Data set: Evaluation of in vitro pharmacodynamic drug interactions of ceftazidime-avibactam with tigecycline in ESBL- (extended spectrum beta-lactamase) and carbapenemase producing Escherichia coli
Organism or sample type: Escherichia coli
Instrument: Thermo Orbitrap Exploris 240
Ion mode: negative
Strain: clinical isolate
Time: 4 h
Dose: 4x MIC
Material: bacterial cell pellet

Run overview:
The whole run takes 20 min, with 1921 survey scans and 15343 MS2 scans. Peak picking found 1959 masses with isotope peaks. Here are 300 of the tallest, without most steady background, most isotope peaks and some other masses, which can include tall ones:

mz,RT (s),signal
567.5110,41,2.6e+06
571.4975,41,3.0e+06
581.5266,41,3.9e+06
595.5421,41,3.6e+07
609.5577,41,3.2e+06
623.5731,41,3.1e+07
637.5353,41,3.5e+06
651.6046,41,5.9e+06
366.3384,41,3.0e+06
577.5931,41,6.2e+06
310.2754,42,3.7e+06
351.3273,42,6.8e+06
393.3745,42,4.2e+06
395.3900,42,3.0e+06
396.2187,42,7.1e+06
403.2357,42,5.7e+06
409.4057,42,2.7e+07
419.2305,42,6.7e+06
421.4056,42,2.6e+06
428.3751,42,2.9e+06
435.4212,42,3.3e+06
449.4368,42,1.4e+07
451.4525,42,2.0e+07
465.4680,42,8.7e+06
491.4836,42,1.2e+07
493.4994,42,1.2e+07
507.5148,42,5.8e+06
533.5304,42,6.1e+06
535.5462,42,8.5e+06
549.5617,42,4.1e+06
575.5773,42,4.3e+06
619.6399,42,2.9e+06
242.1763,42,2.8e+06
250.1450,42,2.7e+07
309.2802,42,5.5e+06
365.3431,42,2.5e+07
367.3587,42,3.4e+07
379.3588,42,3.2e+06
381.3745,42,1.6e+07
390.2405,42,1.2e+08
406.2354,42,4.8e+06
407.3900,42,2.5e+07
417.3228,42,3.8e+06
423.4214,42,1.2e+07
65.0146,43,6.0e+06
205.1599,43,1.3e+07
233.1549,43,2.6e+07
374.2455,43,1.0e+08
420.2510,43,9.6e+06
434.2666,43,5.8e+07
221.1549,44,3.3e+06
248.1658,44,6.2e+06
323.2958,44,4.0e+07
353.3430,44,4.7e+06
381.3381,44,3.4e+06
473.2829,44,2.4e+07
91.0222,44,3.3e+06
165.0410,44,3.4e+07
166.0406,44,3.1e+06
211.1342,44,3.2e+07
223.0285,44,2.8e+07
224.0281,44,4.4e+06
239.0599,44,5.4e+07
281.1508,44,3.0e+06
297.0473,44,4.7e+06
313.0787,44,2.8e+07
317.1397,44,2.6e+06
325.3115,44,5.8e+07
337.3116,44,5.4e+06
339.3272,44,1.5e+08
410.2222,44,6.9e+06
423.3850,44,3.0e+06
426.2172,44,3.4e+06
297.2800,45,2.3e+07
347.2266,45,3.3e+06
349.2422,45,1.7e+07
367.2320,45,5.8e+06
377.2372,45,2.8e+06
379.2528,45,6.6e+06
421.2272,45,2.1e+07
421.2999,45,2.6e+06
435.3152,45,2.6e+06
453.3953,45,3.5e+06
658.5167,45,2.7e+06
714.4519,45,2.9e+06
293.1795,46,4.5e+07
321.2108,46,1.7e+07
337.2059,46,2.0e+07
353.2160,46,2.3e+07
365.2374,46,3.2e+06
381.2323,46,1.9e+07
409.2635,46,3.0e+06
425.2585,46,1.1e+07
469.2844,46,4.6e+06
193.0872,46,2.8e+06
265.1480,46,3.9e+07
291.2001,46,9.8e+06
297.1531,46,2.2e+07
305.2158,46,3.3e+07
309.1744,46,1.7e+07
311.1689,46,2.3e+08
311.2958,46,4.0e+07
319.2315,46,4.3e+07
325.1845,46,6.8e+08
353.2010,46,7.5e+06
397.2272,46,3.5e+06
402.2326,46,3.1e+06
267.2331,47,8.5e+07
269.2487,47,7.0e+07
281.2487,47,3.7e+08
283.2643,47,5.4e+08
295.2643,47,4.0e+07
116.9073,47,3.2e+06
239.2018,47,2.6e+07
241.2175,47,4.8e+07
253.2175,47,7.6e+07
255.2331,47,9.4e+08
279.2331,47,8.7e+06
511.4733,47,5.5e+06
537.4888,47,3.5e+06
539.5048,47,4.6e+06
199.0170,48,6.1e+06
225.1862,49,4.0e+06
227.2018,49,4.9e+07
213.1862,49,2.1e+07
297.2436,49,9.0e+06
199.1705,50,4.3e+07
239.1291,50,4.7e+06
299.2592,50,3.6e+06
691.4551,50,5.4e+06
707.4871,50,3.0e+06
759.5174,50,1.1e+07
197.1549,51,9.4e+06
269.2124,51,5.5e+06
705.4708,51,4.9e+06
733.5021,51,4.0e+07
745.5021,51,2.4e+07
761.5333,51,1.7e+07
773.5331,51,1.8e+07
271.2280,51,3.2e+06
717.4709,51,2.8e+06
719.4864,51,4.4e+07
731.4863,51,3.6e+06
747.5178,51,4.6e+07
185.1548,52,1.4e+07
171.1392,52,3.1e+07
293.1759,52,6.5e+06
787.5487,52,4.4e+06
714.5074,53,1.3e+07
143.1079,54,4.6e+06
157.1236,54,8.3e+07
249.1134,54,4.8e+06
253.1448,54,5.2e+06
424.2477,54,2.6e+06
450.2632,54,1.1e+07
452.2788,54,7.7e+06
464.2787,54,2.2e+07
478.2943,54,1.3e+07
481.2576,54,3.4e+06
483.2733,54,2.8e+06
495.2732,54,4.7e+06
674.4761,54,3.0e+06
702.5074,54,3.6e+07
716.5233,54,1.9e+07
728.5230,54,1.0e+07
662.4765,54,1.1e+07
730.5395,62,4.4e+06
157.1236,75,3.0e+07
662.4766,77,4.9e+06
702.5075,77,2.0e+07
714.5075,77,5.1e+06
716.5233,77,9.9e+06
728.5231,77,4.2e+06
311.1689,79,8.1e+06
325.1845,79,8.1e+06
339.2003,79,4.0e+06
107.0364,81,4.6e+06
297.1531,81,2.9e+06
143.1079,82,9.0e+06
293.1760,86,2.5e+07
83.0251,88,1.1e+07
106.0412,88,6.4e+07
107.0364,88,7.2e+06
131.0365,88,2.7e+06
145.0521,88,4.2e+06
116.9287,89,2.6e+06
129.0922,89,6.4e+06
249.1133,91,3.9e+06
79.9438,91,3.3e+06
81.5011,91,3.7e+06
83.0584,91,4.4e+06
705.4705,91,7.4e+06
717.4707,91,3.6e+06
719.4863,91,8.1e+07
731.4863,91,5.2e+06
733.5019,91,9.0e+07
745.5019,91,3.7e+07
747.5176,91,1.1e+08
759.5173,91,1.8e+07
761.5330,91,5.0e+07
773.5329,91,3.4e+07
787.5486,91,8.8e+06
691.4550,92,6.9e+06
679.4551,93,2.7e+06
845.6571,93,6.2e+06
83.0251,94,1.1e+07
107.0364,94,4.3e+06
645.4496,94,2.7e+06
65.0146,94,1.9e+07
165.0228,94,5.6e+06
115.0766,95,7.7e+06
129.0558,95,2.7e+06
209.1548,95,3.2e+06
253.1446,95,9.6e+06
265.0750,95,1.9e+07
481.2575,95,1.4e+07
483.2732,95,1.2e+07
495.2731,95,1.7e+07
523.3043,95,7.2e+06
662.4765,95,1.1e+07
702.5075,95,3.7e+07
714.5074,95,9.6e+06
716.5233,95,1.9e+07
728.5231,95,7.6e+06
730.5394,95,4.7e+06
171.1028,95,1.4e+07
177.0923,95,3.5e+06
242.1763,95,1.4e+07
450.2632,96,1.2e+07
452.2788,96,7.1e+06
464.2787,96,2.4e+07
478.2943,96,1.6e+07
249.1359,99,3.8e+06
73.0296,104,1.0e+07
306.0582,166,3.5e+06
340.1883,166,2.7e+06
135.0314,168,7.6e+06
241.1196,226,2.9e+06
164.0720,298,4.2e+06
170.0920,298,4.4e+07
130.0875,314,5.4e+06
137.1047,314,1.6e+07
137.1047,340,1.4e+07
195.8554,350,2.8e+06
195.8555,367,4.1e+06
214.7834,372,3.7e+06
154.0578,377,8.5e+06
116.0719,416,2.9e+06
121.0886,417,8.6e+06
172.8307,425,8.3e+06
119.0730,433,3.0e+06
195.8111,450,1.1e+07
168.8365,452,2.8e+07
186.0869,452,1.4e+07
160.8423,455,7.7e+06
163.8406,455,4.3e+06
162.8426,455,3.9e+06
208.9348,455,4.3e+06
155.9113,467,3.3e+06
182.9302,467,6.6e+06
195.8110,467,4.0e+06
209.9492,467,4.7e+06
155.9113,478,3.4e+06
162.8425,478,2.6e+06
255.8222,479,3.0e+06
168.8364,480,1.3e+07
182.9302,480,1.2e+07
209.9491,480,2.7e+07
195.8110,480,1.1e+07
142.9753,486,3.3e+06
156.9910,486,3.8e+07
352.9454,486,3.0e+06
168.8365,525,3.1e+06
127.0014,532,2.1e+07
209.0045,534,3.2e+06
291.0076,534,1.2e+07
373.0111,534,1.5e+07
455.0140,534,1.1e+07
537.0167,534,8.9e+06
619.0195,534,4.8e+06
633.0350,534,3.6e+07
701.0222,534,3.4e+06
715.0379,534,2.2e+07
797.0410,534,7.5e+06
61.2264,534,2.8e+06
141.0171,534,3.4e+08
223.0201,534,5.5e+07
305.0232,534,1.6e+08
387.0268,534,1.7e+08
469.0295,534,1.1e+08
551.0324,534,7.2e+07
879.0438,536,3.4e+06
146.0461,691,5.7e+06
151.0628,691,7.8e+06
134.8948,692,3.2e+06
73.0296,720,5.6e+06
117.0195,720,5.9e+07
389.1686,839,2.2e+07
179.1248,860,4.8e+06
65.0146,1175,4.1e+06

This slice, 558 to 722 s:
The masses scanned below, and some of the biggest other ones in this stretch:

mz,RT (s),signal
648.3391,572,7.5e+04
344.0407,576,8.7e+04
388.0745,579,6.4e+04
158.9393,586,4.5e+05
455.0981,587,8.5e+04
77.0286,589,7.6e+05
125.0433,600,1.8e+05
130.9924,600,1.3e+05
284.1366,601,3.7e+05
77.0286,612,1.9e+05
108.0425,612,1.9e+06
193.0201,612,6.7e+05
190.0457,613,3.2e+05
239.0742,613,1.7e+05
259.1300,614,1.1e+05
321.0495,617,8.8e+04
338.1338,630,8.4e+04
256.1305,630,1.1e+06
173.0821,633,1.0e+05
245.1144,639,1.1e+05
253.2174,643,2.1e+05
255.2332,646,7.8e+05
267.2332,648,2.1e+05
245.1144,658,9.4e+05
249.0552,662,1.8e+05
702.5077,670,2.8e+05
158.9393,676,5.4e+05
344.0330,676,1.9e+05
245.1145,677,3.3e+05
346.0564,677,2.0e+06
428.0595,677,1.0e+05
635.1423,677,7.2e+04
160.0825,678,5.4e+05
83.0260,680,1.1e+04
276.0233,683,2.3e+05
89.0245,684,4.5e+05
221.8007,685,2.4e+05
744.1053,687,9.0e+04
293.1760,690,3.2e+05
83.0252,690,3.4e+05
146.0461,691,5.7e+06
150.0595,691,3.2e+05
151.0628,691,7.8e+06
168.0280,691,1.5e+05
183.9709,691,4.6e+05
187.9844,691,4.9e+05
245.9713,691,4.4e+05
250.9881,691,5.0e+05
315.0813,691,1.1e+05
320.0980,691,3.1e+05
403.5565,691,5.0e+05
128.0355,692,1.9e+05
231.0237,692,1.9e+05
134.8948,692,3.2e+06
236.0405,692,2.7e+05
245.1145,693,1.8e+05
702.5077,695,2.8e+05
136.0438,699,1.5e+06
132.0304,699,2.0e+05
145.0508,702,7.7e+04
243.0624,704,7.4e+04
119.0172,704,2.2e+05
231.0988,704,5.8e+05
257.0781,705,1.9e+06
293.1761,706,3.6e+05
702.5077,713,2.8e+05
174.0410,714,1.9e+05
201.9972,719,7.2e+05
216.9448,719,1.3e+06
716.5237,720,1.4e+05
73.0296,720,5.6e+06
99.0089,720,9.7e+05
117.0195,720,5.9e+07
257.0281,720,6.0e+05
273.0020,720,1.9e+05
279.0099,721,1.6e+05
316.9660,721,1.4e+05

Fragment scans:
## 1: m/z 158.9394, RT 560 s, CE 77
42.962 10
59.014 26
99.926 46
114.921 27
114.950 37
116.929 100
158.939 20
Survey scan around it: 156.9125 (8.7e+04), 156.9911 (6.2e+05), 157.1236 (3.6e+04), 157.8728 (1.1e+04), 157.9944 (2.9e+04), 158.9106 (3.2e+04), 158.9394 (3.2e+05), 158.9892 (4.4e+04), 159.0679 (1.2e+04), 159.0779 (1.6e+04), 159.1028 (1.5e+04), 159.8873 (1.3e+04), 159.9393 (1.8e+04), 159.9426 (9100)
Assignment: Likely inorganic or metal-containing ion. Estimated probability 0.80.

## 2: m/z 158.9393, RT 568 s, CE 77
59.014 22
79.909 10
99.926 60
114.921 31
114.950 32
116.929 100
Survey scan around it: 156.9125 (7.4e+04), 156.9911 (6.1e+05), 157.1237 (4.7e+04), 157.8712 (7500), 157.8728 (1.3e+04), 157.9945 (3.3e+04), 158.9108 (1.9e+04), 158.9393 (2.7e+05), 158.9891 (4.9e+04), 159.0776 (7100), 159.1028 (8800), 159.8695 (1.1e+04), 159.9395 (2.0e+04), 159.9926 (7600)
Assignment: Likely inorganic or metal-containing ion. Estimated probability 0.80.

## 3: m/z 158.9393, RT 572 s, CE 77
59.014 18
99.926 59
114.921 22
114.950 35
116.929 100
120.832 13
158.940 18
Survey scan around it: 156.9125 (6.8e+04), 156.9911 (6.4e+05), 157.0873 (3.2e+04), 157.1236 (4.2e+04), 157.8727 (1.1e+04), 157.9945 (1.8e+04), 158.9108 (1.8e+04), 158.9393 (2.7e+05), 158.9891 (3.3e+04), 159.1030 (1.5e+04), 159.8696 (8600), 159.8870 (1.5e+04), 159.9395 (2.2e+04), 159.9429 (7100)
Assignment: Likely inorganic or metal-containing ion. Estimated probability 0.80.

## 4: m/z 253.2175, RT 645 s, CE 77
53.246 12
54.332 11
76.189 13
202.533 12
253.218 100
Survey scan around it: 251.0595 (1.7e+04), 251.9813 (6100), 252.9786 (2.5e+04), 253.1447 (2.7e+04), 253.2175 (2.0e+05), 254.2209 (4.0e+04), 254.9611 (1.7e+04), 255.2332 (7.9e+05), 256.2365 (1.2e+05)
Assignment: Ion formula C16H29O2-; adduct and structure open. A better scan would help confirm this.

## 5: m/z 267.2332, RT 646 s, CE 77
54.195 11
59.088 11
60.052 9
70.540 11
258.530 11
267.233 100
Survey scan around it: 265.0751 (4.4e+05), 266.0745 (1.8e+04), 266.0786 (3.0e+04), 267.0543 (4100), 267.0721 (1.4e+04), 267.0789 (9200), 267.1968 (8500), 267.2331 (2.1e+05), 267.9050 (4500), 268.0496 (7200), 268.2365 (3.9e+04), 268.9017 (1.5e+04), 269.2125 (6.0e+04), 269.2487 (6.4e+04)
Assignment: Ion formula probably C17H31O2-. A better scan would help confirm this.

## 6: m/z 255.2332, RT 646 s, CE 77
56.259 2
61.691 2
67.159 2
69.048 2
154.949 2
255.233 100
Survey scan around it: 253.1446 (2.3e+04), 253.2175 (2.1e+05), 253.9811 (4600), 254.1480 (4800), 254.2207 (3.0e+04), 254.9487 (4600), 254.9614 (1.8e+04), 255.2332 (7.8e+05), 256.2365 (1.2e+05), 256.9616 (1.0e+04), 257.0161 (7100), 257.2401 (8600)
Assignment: Ion formula C16H31O2-; adduct and structure open. A better scan would help confirm this.

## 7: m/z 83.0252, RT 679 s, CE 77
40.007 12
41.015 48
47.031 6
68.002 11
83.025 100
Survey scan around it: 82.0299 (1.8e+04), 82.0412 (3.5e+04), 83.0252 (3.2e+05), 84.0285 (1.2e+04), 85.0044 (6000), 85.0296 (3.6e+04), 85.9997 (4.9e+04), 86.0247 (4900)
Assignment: Likely formula C3H4N2O ([M-H]-, ion C3H3N2O-). Estimated probability 0.99.
Peak assignments:
  83.025 precursor
  68.002 C2N2O-•
Chance of each structure for C3H4N2O [M-H]-:
  N-cyanoacetamide, CC(=O)NC#N, p=43%
  other, p=57%

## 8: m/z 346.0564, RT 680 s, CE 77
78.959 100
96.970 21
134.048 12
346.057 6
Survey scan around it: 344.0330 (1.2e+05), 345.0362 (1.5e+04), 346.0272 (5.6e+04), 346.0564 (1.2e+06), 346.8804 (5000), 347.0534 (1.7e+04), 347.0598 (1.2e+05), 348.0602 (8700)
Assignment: Putatively adenosine 5'-monophosphate (C10H14N5O7P, [M-H]-): Nc1ncnc2c1ncn2C1OC(COP(=O)(O)O)C(O)C1O Could also be 3'-AMP (Nc1ncnc2c1ncn2C1OC(CO)C(OP(=O)(O)O)C1O). Class: Purine nucleotides.
Peak assignments:
  346.057 precursor
  134.048 C5H4N5-
  96.970 H2O4P-
  78.959 O3P-

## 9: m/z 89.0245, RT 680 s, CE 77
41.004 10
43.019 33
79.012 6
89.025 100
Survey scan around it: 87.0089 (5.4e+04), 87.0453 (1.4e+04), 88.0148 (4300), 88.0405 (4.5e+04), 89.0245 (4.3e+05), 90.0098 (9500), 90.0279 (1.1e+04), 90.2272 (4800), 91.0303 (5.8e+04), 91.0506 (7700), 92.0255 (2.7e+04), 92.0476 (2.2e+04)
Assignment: Ion formula C3H5O3-; adduct and structure open. Estimated probability 1.00.
Peak assignments:
  89.025 precursor
  43.019 C2H3O-
  41.004 C2HO-

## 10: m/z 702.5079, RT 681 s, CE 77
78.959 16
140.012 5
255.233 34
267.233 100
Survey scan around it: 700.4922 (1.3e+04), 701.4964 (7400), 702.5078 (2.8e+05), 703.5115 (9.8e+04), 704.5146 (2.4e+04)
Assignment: Level 3: PE 16:0_17:1 | C38H74NO8P | [M-H]-.
Peak assignments:
  267.233 C17H31O2-
  255.233 C16H31O2-
  140.012 C2H7NO4P-
  78.959 O3P-

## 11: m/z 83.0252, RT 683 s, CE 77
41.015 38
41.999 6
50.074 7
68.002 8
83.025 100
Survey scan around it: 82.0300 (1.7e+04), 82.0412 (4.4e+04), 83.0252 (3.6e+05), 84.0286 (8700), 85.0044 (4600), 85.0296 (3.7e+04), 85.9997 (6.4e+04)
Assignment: Likely formula C3H4N2O ([M-H]-, ion C3H3N2O-). Estimated probability 0.99.
Peak assignments:
  83.025 precursor
  68.002 C2N2O-•
  41.999 CNO-
Chance of each structure for C3H4N2O [M-H]-:
  N-cyanoacetamide, CC(=O)NC#N, p=37%
  other, p=63%

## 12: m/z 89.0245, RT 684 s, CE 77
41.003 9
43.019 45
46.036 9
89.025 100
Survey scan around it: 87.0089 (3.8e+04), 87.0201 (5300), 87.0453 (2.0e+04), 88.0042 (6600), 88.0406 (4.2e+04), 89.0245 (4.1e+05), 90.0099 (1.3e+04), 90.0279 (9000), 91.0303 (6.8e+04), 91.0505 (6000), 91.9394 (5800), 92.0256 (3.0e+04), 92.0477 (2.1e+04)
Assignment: Ion formula C3H5O3-; adduct and structure open. Estimated probability 1.00.
Peak assignments:
  89.025 precursor
  43.019 C2H3O-
  41.003 C2HO-

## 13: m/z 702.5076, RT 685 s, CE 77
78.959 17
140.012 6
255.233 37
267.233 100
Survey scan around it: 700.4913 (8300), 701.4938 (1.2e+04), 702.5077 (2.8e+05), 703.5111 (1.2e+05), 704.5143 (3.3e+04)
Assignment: Fragments are those of a phosphatidylethanolamine. Mass fits PE 16:0_17:1, C38H74NO8P, as [M-H]-. Chain lengths come from the fragments; sn-positions and double-bond positions are open.
Peak assignments:
  267.233 C17H31O2-
  255.233 C16H31O2-
  140.012 C2H7NO4P-
  78.959 O3P-

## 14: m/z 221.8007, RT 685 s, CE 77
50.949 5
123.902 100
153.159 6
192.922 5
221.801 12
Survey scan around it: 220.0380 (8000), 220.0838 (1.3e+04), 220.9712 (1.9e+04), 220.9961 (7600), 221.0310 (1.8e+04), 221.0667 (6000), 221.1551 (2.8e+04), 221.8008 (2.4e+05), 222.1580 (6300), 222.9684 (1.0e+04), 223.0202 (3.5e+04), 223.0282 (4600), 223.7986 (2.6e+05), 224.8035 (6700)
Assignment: Likely inorganic or metal-containing ion. Estimated probability 0.65.

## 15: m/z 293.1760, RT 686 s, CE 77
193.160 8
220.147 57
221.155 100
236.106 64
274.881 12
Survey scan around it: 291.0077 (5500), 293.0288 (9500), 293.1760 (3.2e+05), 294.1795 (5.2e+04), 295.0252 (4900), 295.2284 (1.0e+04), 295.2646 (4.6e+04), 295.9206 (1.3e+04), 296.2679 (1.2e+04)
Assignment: The ion is best explained as C17H25O4-.
Peak assignments:
  236.106 C13H16O4-•
  221.155 C14H21O2-
  220.147 C14H20O2-•
  193.160 C13H21O-

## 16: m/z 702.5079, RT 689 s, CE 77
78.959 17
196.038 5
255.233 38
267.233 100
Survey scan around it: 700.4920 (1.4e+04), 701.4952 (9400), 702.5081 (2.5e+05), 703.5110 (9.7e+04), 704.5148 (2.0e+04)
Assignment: Level 3: PE 16:0_17:1 | C38H74NO8P | [M-H]-.
Peak assignments:
  267.233 C17H31O2-
  255.233 C16H31O2-
  196.038 C5H11NO5P-
  78.959 O3P-

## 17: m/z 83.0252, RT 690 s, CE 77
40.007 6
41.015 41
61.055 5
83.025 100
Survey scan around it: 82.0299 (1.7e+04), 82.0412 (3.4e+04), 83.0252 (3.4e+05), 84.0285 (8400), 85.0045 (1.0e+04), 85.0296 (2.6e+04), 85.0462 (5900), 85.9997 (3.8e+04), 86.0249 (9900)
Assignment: Ion formula C3H3N2O-; adduct and structure open. Estimated probability 1.00.

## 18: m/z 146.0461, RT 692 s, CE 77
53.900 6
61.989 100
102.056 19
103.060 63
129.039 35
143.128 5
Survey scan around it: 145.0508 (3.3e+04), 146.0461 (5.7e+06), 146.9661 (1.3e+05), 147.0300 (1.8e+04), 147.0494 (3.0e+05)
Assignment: Ion formula C5H8NO4-; adduct and structure open. Estimated probability 1.00. Likely class: Carboxylic acids and derivatives.
Peak assignments:
  102.056 C4H8NO2-

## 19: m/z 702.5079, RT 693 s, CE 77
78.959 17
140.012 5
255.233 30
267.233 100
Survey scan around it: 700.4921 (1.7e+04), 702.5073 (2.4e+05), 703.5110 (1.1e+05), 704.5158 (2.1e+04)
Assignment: Level 3: PE 16:0_17:1 | C38H74NO8P | [M-H]-.
Peak assignments:
  267.233 C17H31O2-
  255.233 C16H31O2-
  140.012 C2H7NO4P-
  78.959 O3P-

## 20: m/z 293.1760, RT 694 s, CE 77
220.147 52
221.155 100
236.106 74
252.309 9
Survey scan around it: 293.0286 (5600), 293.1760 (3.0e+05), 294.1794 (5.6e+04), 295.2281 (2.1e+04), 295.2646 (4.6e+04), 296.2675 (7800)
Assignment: Likely formula C17H26O4 ([M-H]-, ion C17H25O4-). Estimated probability 0.98.
Peak assignments:
  236.106 C13H16O4-•
  221.155 C14H21O2-
  220.147 C14H20O2-•
Chance of each structure for C17H26O4 [M-H]-:
  CC(C)(C)C1=CC(O)(CCC(=O)O)C=C(C(C)(C)C)C1=O, p=36%
  CCOC(=O)C1=CC(O)(C(C)(C)C)C(=O)C(C(C)(C)C)=C1, p=4%
  (3,5-ditert-butyl-4-hydroxyphenyl) 3-hydroxypropanoate, CC(C)(C)c1cc(OC(=O)CCO)cc(C(C)(C)C)c1O, p=4%
  other, p=56%

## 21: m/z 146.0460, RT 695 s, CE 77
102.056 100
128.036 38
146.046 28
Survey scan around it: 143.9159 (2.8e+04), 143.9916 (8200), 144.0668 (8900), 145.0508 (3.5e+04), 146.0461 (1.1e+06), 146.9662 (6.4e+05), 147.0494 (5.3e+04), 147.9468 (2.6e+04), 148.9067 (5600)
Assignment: Best structure, with high confidence: glutamic acid, NC(CCC(=O)O)C(=O)O (C5H9NO4, [M-H]-). Estimated probability 0.96. Likely class: Carboxylic acids and derivatives.
Peak assignments:
  146.046 precursor
  128.036 C5H6NO3-
  102.056 C4H8NO2-
Chance of each structure for C5H9NO4 [M-H]-:
  glutamic acid, NC(CCC(=O)O)C(=O)O, p=96%
  other, p=4%

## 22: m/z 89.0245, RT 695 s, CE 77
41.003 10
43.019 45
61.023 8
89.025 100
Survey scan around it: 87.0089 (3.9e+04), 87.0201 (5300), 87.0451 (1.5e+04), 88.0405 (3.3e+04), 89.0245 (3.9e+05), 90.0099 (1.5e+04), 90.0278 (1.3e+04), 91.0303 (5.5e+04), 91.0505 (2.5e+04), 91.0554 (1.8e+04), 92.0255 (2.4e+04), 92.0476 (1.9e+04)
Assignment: Ion formula C3H5O3-; adduct and structure open. Estimated probability 1.00.
Peak assignments:
  89.025 precursor
  43.019 C2H3O-
  41.003 C2HO-

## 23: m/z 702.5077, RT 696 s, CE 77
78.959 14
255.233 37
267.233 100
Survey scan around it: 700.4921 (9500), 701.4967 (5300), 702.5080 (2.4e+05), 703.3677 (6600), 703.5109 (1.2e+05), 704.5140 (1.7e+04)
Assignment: phosphatidylethanolamine; PE 16:0_17:1; C38H74NO8P; [M-H]-.
Peak assignments:
  267.233 C17H31O2-
  255.233 C16H31O2-
  78.959 O3P-

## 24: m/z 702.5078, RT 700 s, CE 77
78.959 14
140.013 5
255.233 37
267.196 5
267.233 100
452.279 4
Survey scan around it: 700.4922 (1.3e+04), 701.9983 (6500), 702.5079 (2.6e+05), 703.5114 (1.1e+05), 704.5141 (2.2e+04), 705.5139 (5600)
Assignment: Level 3: PE 16:0_17:1 | C38H74NO8P | [M-H]-. Chain lengths come from the fragments; sn-positions and double-bond positions are open.
Peak assignments:
  452.279 C21H43NO7P-
  267.233 C17H31O2-
  267.196 C16H27O3-
  255.233 C16H31O2-
  140.013 C2H7NO4P-
  78.959 O3P-

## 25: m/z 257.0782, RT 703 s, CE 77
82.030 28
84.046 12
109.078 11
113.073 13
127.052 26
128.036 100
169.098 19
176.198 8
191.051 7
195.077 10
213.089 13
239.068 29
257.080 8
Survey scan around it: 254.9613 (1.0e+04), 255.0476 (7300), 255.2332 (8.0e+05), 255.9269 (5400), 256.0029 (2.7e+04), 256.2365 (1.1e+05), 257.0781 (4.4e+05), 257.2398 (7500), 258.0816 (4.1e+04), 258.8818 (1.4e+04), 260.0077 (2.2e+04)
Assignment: Ion formula C10H13N2O6-; adduct and structure open. Estimated probability 1.00. Likely class: Carboxylic acids and derivatives.
Peak assignments:
  257.080 precursor
  239.068 C10H11N2O5-
  213.089 C9H13N2O4-
  195.077 C9H11N2O3-
  169.098 C8H13N2O2-
  128.036 C5H6NO3-
  127.052 C5H7N2O2-
  113.073 C5H9N2O-
  109.078 C6H9N2-
  84.046 C4H6NO-
  82.030 C4H4NO-

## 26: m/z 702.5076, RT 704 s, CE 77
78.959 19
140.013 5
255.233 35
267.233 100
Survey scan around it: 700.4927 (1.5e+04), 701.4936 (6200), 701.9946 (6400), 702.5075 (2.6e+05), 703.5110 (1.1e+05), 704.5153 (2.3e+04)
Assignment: Level 3: PE 16:0_17:1 | C38H74NO8P | [M-H]-.
Peak assignments:
  267.233 C17H31O2-
  255.233 C16H31O2-
  78.959 O3P-

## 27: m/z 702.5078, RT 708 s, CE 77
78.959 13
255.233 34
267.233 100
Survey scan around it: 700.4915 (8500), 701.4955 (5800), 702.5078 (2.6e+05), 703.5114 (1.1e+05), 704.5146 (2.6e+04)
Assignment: Lipid: PE 16:0_17:1 (C38H74NO8P, [M-H]-). Double-bond positions are not determined.
Peak assignments:
  267.233 C17H31O2-
  255.233 C16H31O2-
  78.959 O3P-

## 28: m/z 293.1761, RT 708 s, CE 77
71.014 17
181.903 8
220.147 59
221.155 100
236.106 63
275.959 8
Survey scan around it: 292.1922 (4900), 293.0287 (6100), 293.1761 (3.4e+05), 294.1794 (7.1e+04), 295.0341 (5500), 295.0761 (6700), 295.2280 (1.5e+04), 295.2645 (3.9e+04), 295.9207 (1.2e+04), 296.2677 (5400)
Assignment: Formula only (level 4): ion C17H25O4-; adduct uncertain.
Peak assignments:
  236.106 C13H16O4-•
  221.155 C14H21O2-
  220.147 C14H20O2-•
  71.014 C3H3O2-

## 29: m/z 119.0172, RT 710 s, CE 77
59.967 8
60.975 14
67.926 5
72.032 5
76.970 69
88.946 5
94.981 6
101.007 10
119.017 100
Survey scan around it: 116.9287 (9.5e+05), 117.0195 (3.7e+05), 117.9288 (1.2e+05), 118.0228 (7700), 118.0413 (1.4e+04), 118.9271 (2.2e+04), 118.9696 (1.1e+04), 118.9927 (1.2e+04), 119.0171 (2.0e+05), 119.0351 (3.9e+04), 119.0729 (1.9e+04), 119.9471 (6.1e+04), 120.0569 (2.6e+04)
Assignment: Ion formula probably C4H7O2S-. Estimated probability 0.51. Likely class: Sulfonyls.
Peak assignments:
  119.017 precursor
  101.007 C4H5OS-
  76.970 CHO2S-
  60.975 CHOS-

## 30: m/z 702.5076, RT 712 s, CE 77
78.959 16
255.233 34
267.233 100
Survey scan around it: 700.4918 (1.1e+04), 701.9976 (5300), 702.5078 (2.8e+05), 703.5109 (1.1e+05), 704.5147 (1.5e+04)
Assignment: phosphatidylethanolamine; PE 16:0_17:1; C38H74NO8P; [M-H]-. Double-bond positions are not determined.
Peak assignments:
  267.233 C17H31O2-
  255.233 C16H31O2-
  78.959 O3P-

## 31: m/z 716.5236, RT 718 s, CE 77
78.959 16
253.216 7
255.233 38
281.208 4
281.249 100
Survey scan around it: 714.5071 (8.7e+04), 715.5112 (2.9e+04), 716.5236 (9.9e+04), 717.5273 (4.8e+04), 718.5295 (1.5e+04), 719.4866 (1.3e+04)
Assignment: Likely formula C39H76NO8P ([M-H]-, ion C39H75NO8P-). Estimated probability 0.98. Likely class: Glycerophospholipids.
Peak assignments:
  281.249 C18H33O2-
  255.233 C16H31O2-
  78.959 O3P-

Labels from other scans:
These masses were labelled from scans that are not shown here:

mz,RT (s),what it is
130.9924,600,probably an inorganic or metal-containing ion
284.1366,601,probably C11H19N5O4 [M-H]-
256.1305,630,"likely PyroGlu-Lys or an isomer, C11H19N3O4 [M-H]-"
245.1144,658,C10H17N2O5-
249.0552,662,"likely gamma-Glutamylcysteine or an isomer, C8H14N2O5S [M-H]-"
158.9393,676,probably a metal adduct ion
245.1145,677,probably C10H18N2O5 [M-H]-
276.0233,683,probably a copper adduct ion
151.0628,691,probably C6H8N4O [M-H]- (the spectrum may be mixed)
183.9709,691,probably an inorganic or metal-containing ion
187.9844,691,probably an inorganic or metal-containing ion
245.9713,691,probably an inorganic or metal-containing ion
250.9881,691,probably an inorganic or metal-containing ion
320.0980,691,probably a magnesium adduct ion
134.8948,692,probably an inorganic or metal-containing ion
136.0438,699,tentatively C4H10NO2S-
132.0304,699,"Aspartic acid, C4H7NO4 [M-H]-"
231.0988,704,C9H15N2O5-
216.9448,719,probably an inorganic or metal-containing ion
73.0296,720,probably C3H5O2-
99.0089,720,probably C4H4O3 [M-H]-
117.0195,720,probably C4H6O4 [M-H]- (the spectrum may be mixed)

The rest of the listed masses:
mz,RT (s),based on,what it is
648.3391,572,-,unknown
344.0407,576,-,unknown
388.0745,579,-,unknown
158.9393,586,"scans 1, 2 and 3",probably an inorganic or metal-containing ion
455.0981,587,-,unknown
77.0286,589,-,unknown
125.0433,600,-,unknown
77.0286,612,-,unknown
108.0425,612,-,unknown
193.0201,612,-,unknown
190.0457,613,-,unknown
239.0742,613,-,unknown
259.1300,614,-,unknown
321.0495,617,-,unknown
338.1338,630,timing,probably [M-H+CH3COONa]- of the molecule that gives 256.1305 (likely PyroGlu-Lys or an isomer)
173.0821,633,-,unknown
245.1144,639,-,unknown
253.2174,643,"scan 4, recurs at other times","probably C16H29O2- (perhaps background, or a peak's tail)"
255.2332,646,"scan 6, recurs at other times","probably C16H31O2- (perhaps background, or a peak's tail)"
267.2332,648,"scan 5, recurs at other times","tentatively C17H31O2- (perhaps background, or a peak's tail)"
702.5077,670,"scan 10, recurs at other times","PE 16:0_17:1, C38H74NO8P [M-H]- (perhaps background, or a peak's tail)"
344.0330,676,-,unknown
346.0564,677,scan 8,"putatively adenosine 5'-monophosphate or an isomer, C10H14N5O7P [M-H]-"
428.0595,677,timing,probably [M-H+CH3COONa]- of the molecule that gives 346.0564 (putatively adenosine 5'-monophosphate or an isomer)
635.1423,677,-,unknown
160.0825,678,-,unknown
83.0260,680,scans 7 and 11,probably C3H4N2O [M-H]-
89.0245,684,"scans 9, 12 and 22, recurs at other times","C3H5O3- (perhaps background, or a peak's tail)"
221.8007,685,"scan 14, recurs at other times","probably an inorganic or metal-containing ion (perhaps background, or a peak's tail)"
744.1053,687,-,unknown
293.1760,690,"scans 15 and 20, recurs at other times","probably C17H26O4 [M-H]- (perhaps background, or a peak's tail)"
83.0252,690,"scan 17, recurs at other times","C3H3N2O- (perhaps background, or a peak's tail)"
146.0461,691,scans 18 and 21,"glutamic acid, C5H9NO4 [M-H]-"
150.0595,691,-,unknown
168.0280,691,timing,probably [M+Na-2H]- of the molecule that gives 146.0461 (glutamic acid)
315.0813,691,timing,probably [2M+Na-2H]- of the molecule that gives 146.0461 (glutamic acid)
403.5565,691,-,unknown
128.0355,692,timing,probably [M-H-H2O]- of the molecule that gives 146.0461 (glutamic acid)
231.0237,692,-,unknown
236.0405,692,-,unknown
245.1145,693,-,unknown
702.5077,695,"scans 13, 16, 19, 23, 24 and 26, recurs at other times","PE 16:0_17:1, C38H74NO8P [M-H]- (perhaps background, or a peak's tail)"
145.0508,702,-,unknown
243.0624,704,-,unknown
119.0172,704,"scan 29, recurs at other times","tentatively C4H7O2S- (perhaps background, or a peak's tail)"
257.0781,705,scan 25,C10H13N2O6-
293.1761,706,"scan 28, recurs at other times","C17H25O4- (perhaps background, or a peak's tail)"
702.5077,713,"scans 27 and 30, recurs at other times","PE 16:0_17:1, C38H74NO8P [M-H]- (perhaps background, or a peak's tail)"
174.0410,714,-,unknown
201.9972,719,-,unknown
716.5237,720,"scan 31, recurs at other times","probably C39H76NO8P [M-H]- (perhaps background, or a peak's tail)"
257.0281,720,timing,probably [2M+Na-2H]- of the molecule that gives 117.0195 (C4H6O4)
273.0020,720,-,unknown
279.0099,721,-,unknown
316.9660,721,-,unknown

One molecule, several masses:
- At 630 s, 2 masses probably come from one molecule, likely PyroGlu-Lys or an isomer (C11H19N3O4): 256.1305 [M-H]- and 338.1338 [M-H+CH3COONa]-.
- At 677 s, 2 masses probably come from one molecule, putatively adenosine 5'-monophosphate or an isomer (C10H14N5O7P): 346.0564 [M-H]- and 428.0595 [M-H+CH3COONa]-.
- At 691 s, 4 masses probably come from one molecule, glutamic acid (C5H9NO4): 146.0461 [M-H]-, 168.0280 [M+Na-2H]-, 128.0355 [M-H-H2O]- and 315.0813 [2M+Na-2H]-.
- At 720 s, 2 masses probably come from one molecule, C4H6O4: 117.0195 [M-H]- and 257.0281 [2M+Na-2H]-.